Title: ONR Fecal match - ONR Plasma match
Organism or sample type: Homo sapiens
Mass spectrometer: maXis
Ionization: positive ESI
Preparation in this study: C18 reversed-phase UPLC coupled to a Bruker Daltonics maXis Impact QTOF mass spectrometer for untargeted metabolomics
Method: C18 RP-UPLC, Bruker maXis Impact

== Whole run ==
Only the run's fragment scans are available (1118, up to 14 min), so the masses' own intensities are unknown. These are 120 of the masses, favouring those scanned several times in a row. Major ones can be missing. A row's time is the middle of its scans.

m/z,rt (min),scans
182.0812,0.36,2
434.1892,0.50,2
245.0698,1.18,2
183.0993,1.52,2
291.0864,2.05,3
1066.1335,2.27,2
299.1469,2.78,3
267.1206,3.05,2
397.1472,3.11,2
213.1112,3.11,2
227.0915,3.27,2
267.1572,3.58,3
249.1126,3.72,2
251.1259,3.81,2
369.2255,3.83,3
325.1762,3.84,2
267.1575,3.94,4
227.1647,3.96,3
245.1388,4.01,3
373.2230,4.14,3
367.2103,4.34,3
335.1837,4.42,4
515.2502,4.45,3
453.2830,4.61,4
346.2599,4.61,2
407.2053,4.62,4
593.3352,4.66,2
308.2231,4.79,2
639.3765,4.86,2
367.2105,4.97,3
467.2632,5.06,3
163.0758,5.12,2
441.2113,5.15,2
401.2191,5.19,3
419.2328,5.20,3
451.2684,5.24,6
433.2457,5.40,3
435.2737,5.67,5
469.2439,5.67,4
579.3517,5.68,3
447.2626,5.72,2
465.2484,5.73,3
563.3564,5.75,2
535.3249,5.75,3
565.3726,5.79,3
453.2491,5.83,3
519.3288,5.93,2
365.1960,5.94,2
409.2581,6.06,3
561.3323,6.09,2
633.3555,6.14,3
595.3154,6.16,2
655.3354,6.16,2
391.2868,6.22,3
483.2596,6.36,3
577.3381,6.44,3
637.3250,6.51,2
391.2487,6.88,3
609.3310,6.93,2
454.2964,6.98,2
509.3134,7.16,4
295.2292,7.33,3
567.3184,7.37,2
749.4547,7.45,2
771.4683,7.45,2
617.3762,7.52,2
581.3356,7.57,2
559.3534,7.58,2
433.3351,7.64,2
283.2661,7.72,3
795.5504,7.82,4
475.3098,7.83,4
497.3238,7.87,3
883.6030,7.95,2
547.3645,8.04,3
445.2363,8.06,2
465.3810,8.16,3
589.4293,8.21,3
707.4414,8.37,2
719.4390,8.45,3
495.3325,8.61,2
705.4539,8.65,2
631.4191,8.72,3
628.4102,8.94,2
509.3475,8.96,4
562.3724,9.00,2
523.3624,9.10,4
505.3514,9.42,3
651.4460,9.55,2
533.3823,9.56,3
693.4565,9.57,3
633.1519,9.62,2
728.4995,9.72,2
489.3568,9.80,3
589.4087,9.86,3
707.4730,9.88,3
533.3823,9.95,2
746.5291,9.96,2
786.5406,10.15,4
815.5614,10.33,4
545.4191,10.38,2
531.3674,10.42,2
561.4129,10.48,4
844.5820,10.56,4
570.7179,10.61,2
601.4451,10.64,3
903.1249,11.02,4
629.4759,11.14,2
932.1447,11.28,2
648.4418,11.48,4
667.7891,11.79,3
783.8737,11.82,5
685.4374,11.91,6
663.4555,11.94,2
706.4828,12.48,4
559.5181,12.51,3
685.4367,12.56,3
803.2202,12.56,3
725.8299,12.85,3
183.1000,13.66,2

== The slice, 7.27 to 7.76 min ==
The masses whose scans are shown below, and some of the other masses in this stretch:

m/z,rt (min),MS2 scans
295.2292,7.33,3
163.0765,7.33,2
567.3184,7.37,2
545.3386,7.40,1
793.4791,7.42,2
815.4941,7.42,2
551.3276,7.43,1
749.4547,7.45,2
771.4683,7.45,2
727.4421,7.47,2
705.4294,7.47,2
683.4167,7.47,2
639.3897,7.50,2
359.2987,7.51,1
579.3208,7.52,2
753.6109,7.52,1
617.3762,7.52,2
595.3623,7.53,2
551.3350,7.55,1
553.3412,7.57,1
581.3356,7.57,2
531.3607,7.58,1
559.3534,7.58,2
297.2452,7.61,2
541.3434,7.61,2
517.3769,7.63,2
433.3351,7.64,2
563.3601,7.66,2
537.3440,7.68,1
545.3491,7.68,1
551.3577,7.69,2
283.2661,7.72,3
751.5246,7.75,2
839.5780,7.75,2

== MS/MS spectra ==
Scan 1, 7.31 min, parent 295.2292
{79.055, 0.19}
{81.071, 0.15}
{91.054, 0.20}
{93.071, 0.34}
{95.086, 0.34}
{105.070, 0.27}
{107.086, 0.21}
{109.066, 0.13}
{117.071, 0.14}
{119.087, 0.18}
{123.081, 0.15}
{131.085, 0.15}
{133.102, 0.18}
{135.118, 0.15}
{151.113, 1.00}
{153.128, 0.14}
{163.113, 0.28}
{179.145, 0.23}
Likely formula C18H30O3 ([M+H]+, ion C18H31O3+).
Fragment ions: 179.145 C12H19O+ | 163.113 C11H15O+ | 153.128 C10H17O+ | 151.113 C10H15O+ | 135.118 C10H15+ | 133.102 C10H13+ | 131.085 C10H11+ | 123.081 C8H11O+ | 119.087 C9H11+ | 117.071 C9H9+ | 109.066 C7H9O+ | 107.086 C8H11+ | 105.070 C8H9+ | 95.086 C7H11+ | 93.071 C7H9+ | 91.054 C7H7+ | 81.071 C6H9+ | 79.055 C6H7+

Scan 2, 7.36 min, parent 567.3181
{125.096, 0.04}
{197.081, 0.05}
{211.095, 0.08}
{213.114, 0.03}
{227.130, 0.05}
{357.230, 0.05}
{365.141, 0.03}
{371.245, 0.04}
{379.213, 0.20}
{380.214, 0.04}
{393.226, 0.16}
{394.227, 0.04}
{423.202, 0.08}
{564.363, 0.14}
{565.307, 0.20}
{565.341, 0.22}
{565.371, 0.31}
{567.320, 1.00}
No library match. No confident formula.

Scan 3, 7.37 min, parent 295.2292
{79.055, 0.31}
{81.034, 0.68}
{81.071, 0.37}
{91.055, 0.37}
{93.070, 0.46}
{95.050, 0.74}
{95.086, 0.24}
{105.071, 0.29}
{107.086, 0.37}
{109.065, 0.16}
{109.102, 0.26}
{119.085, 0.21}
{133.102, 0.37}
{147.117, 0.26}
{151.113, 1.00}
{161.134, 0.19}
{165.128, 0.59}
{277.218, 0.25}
Tentatively the lipid FA 18:3;O (C18H30O3, [M+H]+).
Fragment ions: 277.218 C18H29O2+ | 165.128 C11H17O+ | 161.134 C12H17+ | 151.113 C10H15O+ | 147.117 C11H15+ | 133.102 C10H13+ | 119.085 C9H11+ | 109.102 C8H13+ | 109.065 C7H9O+ | 107.086 C8H11+ | 105.071 C8H9+ | 95.086 C7H11+ | 95.050 C6H7O+ | 93.070 C7H9+ | 91.055 C7H7+ | 81.071 C6H9+ | 81.034 C5H5O+ | 79.055 C6H7+

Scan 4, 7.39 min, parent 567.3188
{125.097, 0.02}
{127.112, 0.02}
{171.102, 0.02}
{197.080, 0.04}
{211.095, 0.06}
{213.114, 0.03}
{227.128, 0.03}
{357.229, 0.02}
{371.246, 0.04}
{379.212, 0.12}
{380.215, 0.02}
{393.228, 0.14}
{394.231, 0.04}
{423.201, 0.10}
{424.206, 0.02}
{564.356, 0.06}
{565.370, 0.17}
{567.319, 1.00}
Best ion formula, uncertain: C28H48NaO10+.
Fragment ions: 567.319 precursor | 423.201 C20H32NaO8+ | 371.246 C20H35O6+ | 213.114 C11H17O4+ | 211.095 C9H16NaO4+ | 197.080 C8H14NaO4+ | 171.102 C9H15O3+ | 127.112 C8H15O+

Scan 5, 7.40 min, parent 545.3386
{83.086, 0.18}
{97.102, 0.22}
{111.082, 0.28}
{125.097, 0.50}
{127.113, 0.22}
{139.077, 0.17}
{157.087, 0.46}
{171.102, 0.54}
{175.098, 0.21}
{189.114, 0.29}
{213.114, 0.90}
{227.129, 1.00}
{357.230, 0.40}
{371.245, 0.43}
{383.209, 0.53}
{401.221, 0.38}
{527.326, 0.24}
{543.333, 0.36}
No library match. Formula candidates: C28H49O10+ 0.46; C27H50N2O7P+ 0.26; C34H45N2O4+ 0.11. Mass differences fit H2O to 527.326. Low-mass fragments fit 127.113 C8H15O+, 97.102 C7H13+, 83.086 C6H11+.

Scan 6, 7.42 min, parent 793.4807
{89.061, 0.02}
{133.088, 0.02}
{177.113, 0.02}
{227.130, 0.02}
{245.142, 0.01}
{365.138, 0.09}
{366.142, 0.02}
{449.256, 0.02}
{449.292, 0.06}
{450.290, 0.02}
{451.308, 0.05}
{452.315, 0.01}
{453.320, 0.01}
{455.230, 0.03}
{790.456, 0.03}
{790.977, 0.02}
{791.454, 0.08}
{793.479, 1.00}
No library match. No confident formula. Low-mass fragments fit 89.061 C4H9O2+.

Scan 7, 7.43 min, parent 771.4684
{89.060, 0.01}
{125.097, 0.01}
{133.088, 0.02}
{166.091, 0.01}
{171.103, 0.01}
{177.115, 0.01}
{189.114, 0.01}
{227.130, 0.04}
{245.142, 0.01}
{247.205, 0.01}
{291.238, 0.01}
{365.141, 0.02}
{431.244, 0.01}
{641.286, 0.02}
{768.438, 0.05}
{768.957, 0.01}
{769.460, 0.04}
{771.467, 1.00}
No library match. No confident formula. Low-mass fragments fit 89.060 C4H9O2+.

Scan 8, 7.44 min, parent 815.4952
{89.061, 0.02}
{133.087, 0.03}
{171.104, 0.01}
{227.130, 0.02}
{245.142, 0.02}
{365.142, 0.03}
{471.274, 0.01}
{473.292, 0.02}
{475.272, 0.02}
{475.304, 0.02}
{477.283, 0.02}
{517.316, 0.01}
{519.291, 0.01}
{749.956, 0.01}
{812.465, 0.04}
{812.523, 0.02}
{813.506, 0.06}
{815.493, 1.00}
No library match. No confident formula. Low-mass fragments fit 89.061 C4H9O2+.

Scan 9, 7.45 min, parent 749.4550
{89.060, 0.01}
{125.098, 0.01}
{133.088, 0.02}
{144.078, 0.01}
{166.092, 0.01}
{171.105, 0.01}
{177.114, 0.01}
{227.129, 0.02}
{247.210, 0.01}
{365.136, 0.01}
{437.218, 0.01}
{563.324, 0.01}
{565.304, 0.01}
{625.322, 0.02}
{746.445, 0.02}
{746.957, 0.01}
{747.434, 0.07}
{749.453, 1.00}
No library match. No confident formula. Low-mass fragments fit 89.060 C4H9O2+.

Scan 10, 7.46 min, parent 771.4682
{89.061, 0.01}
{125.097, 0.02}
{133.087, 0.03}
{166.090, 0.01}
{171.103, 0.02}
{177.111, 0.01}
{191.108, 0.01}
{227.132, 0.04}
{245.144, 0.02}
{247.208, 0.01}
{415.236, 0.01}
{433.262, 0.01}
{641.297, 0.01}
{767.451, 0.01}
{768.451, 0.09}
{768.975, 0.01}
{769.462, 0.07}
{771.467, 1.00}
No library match. No confident formula. Low-mass fragments fit 89.061 C4H9O2+.

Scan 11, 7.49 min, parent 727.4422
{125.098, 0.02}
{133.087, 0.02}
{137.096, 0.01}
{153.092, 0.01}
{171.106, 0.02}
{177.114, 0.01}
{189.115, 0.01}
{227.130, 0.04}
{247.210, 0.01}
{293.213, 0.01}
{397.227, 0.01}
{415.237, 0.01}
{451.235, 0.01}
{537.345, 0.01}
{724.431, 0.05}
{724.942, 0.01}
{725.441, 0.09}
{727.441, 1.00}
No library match. No confident formula.

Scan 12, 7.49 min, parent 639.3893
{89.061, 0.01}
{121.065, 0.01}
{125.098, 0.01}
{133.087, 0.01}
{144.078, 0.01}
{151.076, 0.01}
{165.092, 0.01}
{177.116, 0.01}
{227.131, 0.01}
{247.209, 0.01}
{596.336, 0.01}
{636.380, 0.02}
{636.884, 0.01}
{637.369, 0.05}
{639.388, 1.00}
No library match. No confident formula. Low-mass fragments fit 89.061 C4H9O2+.

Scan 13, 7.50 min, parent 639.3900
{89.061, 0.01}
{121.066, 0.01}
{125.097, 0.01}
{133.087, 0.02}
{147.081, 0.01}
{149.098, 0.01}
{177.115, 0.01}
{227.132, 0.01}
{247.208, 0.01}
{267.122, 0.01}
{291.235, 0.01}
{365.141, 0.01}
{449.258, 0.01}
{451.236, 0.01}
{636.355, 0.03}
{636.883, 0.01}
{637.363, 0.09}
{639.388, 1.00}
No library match. No confident formula. Low-mass fragments fit 121.066 C8H9O+, 89.061 C4H9O2+.

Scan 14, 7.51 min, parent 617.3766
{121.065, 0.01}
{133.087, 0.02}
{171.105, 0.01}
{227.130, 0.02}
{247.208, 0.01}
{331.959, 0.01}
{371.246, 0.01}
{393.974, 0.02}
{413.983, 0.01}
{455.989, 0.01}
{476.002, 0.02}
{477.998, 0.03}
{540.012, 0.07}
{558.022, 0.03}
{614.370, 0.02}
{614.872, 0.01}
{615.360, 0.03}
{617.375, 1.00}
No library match. No confident formula.

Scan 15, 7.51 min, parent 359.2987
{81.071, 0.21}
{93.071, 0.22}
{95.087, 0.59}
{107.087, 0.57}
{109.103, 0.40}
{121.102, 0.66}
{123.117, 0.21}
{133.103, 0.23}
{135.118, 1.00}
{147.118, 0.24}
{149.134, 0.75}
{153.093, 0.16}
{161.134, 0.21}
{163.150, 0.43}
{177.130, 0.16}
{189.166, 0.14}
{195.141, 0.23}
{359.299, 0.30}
[M+H-H2O]+ of C24H40O3; best candidate, uncertain: Lithocholic acid, CC(CCC(=O)O)C1CCC2C3CCC4CC(O)CCC4(C)C3CCC12C. Likely class: Steroids and steroid derivatives.
Fragment ions: 359.299 precursor | 189.166 C14H21+ | 177.130 C12H17O+ | 163.150 C12H19+ | 161.134 C12H17+ | 153.093 C9H13O2+ | 149.134 C11H17+ | 147.118 C11H15+ | 135.118 C10H15+ | 133.103 C10H13+ | 123.117 C9H15+ | 121.102 C9H13+ | 109.103 C8H13+ | 107.087 C8H11+ | 95.087 C7H11+ | 93.071 C7H9+ | 81.071 C6H9+
Structure candidates for C24H40O3 [M+H-H2O]+, most likely first: Lithocholic acid, CC(CCC(=O)O)C1CCC2C3CCC4CC(O)CCC4(C)C3CCC12C (60%) | CC(CCC(=O)O)C1CCC2C3CCC4CCCC(O)C4(C)C3CCC12C (4%) | 7alpha-Hydroxy-5beta-cholan-24-oic Acid, CC(CCC(=O)O)C1CCC2C3C(O)CC4CCCCC4(C)C3CCC12C (3%) | something else (33%)

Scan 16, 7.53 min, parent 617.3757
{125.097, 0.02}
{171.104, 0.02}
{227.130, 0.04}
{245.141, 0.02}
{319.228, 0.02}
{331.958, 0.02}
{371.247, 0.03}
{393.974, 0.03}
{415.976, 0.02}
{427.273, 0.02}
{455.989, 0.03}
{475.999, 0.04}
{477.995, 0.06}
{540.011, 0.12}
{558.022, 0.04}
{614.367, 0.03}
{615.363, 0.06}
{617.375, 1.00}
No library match. No confident formula.

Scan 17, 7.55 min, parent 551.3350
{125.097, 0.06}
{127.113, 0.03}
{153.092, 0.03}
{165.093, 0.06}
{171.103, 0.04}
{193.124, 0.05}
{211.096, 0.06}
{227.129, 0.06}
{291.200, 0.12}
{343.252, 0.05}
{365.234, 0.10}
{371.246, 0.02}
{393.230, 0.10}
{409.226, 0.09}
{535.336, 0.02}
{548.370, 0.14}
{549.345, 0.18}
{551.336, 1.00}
Best ion formula, uncertain: C34H47O6+. This spectrum alone may not be enough to confirm it.
Fragment ions: 551.336 precursor | 393.230 C22H33O6+ | 371.246 C20H35O6+ | 365.234 C21H33O5+ | 343.252 C19H35O5+ | 227.129 C12H19O4+ | 211.096 C11H15O4+ | 193.124 C12H17O2+ | 171.103 C9H15O3+ | 165.093 C10H13O2+ | 153.092 C9H13O2+ | 127.113 C8H15O+

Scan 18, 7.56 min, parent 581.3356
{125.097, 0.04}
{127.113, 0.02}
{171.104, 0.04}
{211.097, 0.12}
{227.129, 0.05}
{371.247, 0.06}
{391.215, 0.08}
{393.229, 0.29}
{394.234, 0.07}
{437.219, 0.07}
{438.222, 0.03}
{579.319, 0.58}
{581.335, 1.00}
Composition C29H50NaO10+; not identified further.

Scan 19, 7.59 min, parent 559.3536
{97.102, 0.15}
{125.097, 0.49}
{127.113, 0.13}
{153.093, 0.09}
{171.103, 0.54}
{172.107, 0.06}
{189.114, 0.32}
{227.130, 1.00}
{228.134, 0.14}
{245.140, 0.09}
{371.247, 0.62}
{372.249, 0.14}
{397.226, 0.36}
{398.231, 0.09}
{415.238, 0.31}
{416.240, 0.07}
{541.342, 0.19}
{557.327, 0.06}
Best ion formula, uncertain: C29H51O10+.
Fragment ions: 541.342 C29H49O9+ | 415.238 C21H35O8+ | 397.226 C21H33O7+ | 371.247 C20H35O6+ | 245.140 C12H21O5+ | 227.130 C12H19O4+ | 189.114 C9H17O4+ | 171.103 C9H15O3+ | 153.093 C9H13O2+ | 127.113 C8H15O+ | 97.102 C7H13+

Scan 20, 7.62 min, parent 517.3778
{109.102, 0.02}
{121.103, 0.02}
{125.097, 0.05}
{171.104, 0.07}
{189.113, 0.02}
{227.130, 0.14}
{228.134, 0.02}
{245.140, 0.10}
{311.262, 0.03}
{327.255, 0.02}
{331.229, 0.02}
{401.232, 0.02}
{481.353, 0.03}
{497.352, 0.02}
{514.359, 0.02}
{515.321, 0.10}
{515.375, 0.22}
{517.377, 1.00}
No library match. No confident formula. Mass differences fit 2 H2O to 481.353. Low-mass fragments fit 121.103 C9H13+, 109.102 C8H13+.

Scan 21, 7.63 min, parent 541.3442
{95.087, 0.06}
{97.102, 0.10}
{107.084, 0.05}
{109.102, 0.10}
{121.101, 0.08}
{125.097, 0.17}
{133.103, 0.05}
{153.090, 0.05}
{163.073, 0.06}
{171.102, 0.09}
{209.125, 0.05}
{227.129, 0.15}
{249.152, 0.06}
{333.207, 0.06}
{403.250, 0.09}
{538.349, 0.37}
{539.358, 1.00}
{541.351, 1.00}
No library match. No confident formula. Low-mass fragments fit 109.102 C8H13+, 97.102 C7H13+, 95.087 C7H11+.

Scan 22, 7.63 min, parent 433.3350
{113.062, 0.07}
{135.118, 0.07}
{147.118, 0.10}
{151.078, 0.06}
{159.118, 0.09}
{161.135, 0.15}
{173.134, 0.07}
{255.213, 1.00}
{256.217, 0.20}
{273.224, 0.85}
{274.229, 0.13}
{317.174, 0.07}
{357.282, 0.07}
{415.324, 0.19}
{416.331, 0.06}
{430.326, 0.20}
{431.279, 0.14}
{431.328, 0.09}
Likely formula C27H44O4 ([M+H]+, ion C27H45O4+).
Fragment ions: 415.324 C27H43O3+ | 357.282 C24H37O2+ | 273.224 C19H29O+ | 255.213 C19H27+ | 173.134 C13H17+ | 159.118 C12H15+ | 147.118 C11H15+ | 135.118 C10H15+

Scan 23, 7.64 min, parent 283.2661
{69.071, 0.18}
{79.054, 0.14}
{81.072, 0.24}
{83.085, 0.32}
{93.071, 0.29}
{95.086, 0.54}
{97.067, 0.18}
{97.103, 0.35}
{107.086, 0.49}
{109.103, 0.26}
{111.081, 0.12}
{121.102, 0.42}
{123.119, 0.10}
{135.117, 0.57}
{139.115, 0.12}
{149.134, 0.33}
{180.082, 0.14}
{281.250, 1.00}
Best ion formula, uncertain: C18H35O2+.
Fragment ions: 149.134 C11H17+ | 135.117 C10H15+ | 123.119 C9H15+ | 121.102 C9H13+ | 111.081 C7H11O+ | 109.103 C8H13+ | 107.086 C8H11+ | 97.103 C7H13+ | 95.086 C7H11+ | 93.071 C7H9+ | 83.085 C6H11+ | 79.054 C6H7+ | 69.071 C5H9+

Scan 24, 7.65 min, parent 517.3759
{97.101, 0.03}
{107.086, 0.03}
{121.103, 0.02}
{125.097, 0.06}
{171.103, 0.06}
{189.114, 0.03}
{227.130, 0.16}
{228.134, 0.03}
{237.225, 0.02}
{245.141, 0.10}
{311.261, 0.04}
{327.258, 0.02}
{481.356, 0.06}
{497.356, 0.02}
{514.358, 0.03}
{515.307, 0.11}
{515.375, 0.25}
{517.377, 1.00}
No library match. No confident formula. Mass differences fit 2 H2O to 481.356. Low-mass fragments fit 121.103 C9H13+, 97.101 C7H13+.

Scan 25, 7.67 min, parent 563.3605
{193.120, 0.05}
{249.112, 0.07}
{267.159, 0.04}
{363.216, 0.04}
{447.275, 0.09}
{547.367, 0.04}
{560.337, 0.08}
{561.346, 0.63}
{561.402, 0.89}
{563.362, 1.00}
Best ion formula, uncertain: C30H52NaO8+. This scan alone may not settle the call. Some main peaks are unassigned, so the spectrum may be mixed.

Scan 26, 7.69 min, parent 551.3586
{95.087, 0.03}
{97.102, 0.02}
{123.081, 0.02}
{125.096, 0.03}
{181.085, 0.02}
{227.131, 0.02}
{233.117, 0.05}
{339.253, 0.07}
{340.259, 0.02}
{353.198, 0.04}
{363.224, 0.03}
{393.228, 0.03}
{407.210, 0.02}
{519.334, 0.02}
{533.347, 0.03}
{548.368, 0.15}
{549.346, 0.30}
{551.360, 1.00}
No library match. No confident formula. Low-mass fragments fit 97.102 C7H13+, 95.087 C7H11+.

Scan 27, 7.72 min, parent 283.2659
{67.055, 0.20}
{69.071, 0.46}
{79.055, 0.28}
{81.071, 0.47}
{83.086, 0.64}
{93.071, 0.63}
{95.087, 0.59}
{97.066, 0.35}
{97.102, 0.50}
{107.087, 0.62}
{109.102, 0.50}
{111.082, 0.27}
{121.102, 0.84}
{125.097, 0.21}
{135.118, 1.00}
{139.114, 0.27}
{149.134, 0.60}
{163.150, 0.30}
Likely formula C18H34O2 ([M+H]+, ion C18H35O2+). Likely class: Fatty Acyls.
Fragment ions: 149.134 C11H17+ | 135.118 C10H15+ | 121.102 C9H13+ | 111.082 C7H11O+ | 109.102 C8H13+ | 107.087 C8H11+ | 97.102 C7H13+ | 97.066 C6H9O+ | 95.087 C7H11+ | 93.071 C7H9+ | 83.086 C6H11+ | 81.071 C6H9+ | 79.055 C6H7+ | 69.071 C5H9+ | 67.055 C5H7+

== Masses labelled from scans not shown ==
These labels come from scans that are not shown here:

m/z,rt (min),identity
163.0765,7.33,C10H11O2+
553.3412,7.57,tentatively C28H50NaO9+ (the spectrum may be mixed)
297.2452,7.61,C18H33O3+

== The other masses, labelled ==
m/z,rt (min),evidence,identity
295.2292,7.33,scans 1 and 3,"tentatively FA 18:3;O, C18H30O3 [M+H]+"
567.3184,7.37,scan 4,tentatively C28H48NaO10+
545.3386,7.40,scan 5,not assigned
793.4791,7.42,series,"probably an ethoxylated polymer, in a series 44.026 Da apart in neutral mass"
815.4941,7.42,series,"probably an ethoxylated polymer, in a series 44.026 Da apart in neutral mass"
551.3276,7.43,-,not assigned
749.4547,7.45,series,"probably an ethoxylated polymer, in a series 44.026 Da apart in neutral mass"
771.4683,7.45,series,"probably an ethoxylated polymer, in a series 44.026 Da apart in neutral mass"
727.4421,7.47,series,"probably an ethoxylated polymer, in a series 44.026 Da apart in neutral mass"
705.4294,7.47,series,"probably an ethoxylated polymer, in a series 44.026 Da apart in neutral mass"
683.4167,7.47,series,"probably an ethoxylated polymer, in a series 44.026 Da apart in neutral mass"
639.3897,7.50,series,"probably an ethoxylated polymer, in a series 44.026 Da apart in neutral mass"
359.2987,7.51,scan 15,"tentatively Lithocholic acid, C24H40O3 [M+H-H2O]+"
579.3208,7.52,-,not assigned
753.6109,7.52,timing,probably [2M+H]+ of the molecule that gives 359.2987 (tentatively Lithocholic acid)
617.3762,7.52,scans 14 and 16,not assigned
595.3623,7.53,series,"probably an ethoxylated polymer, in a series 44.026 Da apart in neutral mass"
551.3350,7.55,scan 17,"tentatively C34H47O6+, in a PEG-type series, so probably a contaminant"
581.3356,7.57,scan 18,probably C29H50NaO10+
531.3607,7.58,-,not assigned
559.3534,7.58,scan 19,tentatively C29H51O10+
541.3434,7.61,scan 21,not assigned
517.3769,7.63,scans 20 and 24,not assigned
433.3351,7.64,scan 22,probably C27H44O4 [M+H]+
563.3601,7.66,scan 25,tentatively C30H52NaO8+ (the spectrum may be mixed)
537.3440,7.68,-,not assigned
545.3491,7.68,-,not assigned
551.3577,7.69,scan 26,not assigned
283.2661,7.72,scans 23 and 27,probably C18H34O2 [M+H]+
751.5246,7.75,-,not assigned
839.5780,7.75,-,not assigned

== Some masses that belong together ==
- At 7.51 min, 2 masses probably come from one molecule, tentatively Lithocholic acid (C24H40O3): 359.2987 [M+H-H2O]+ and 753.6109 [2M+H]+.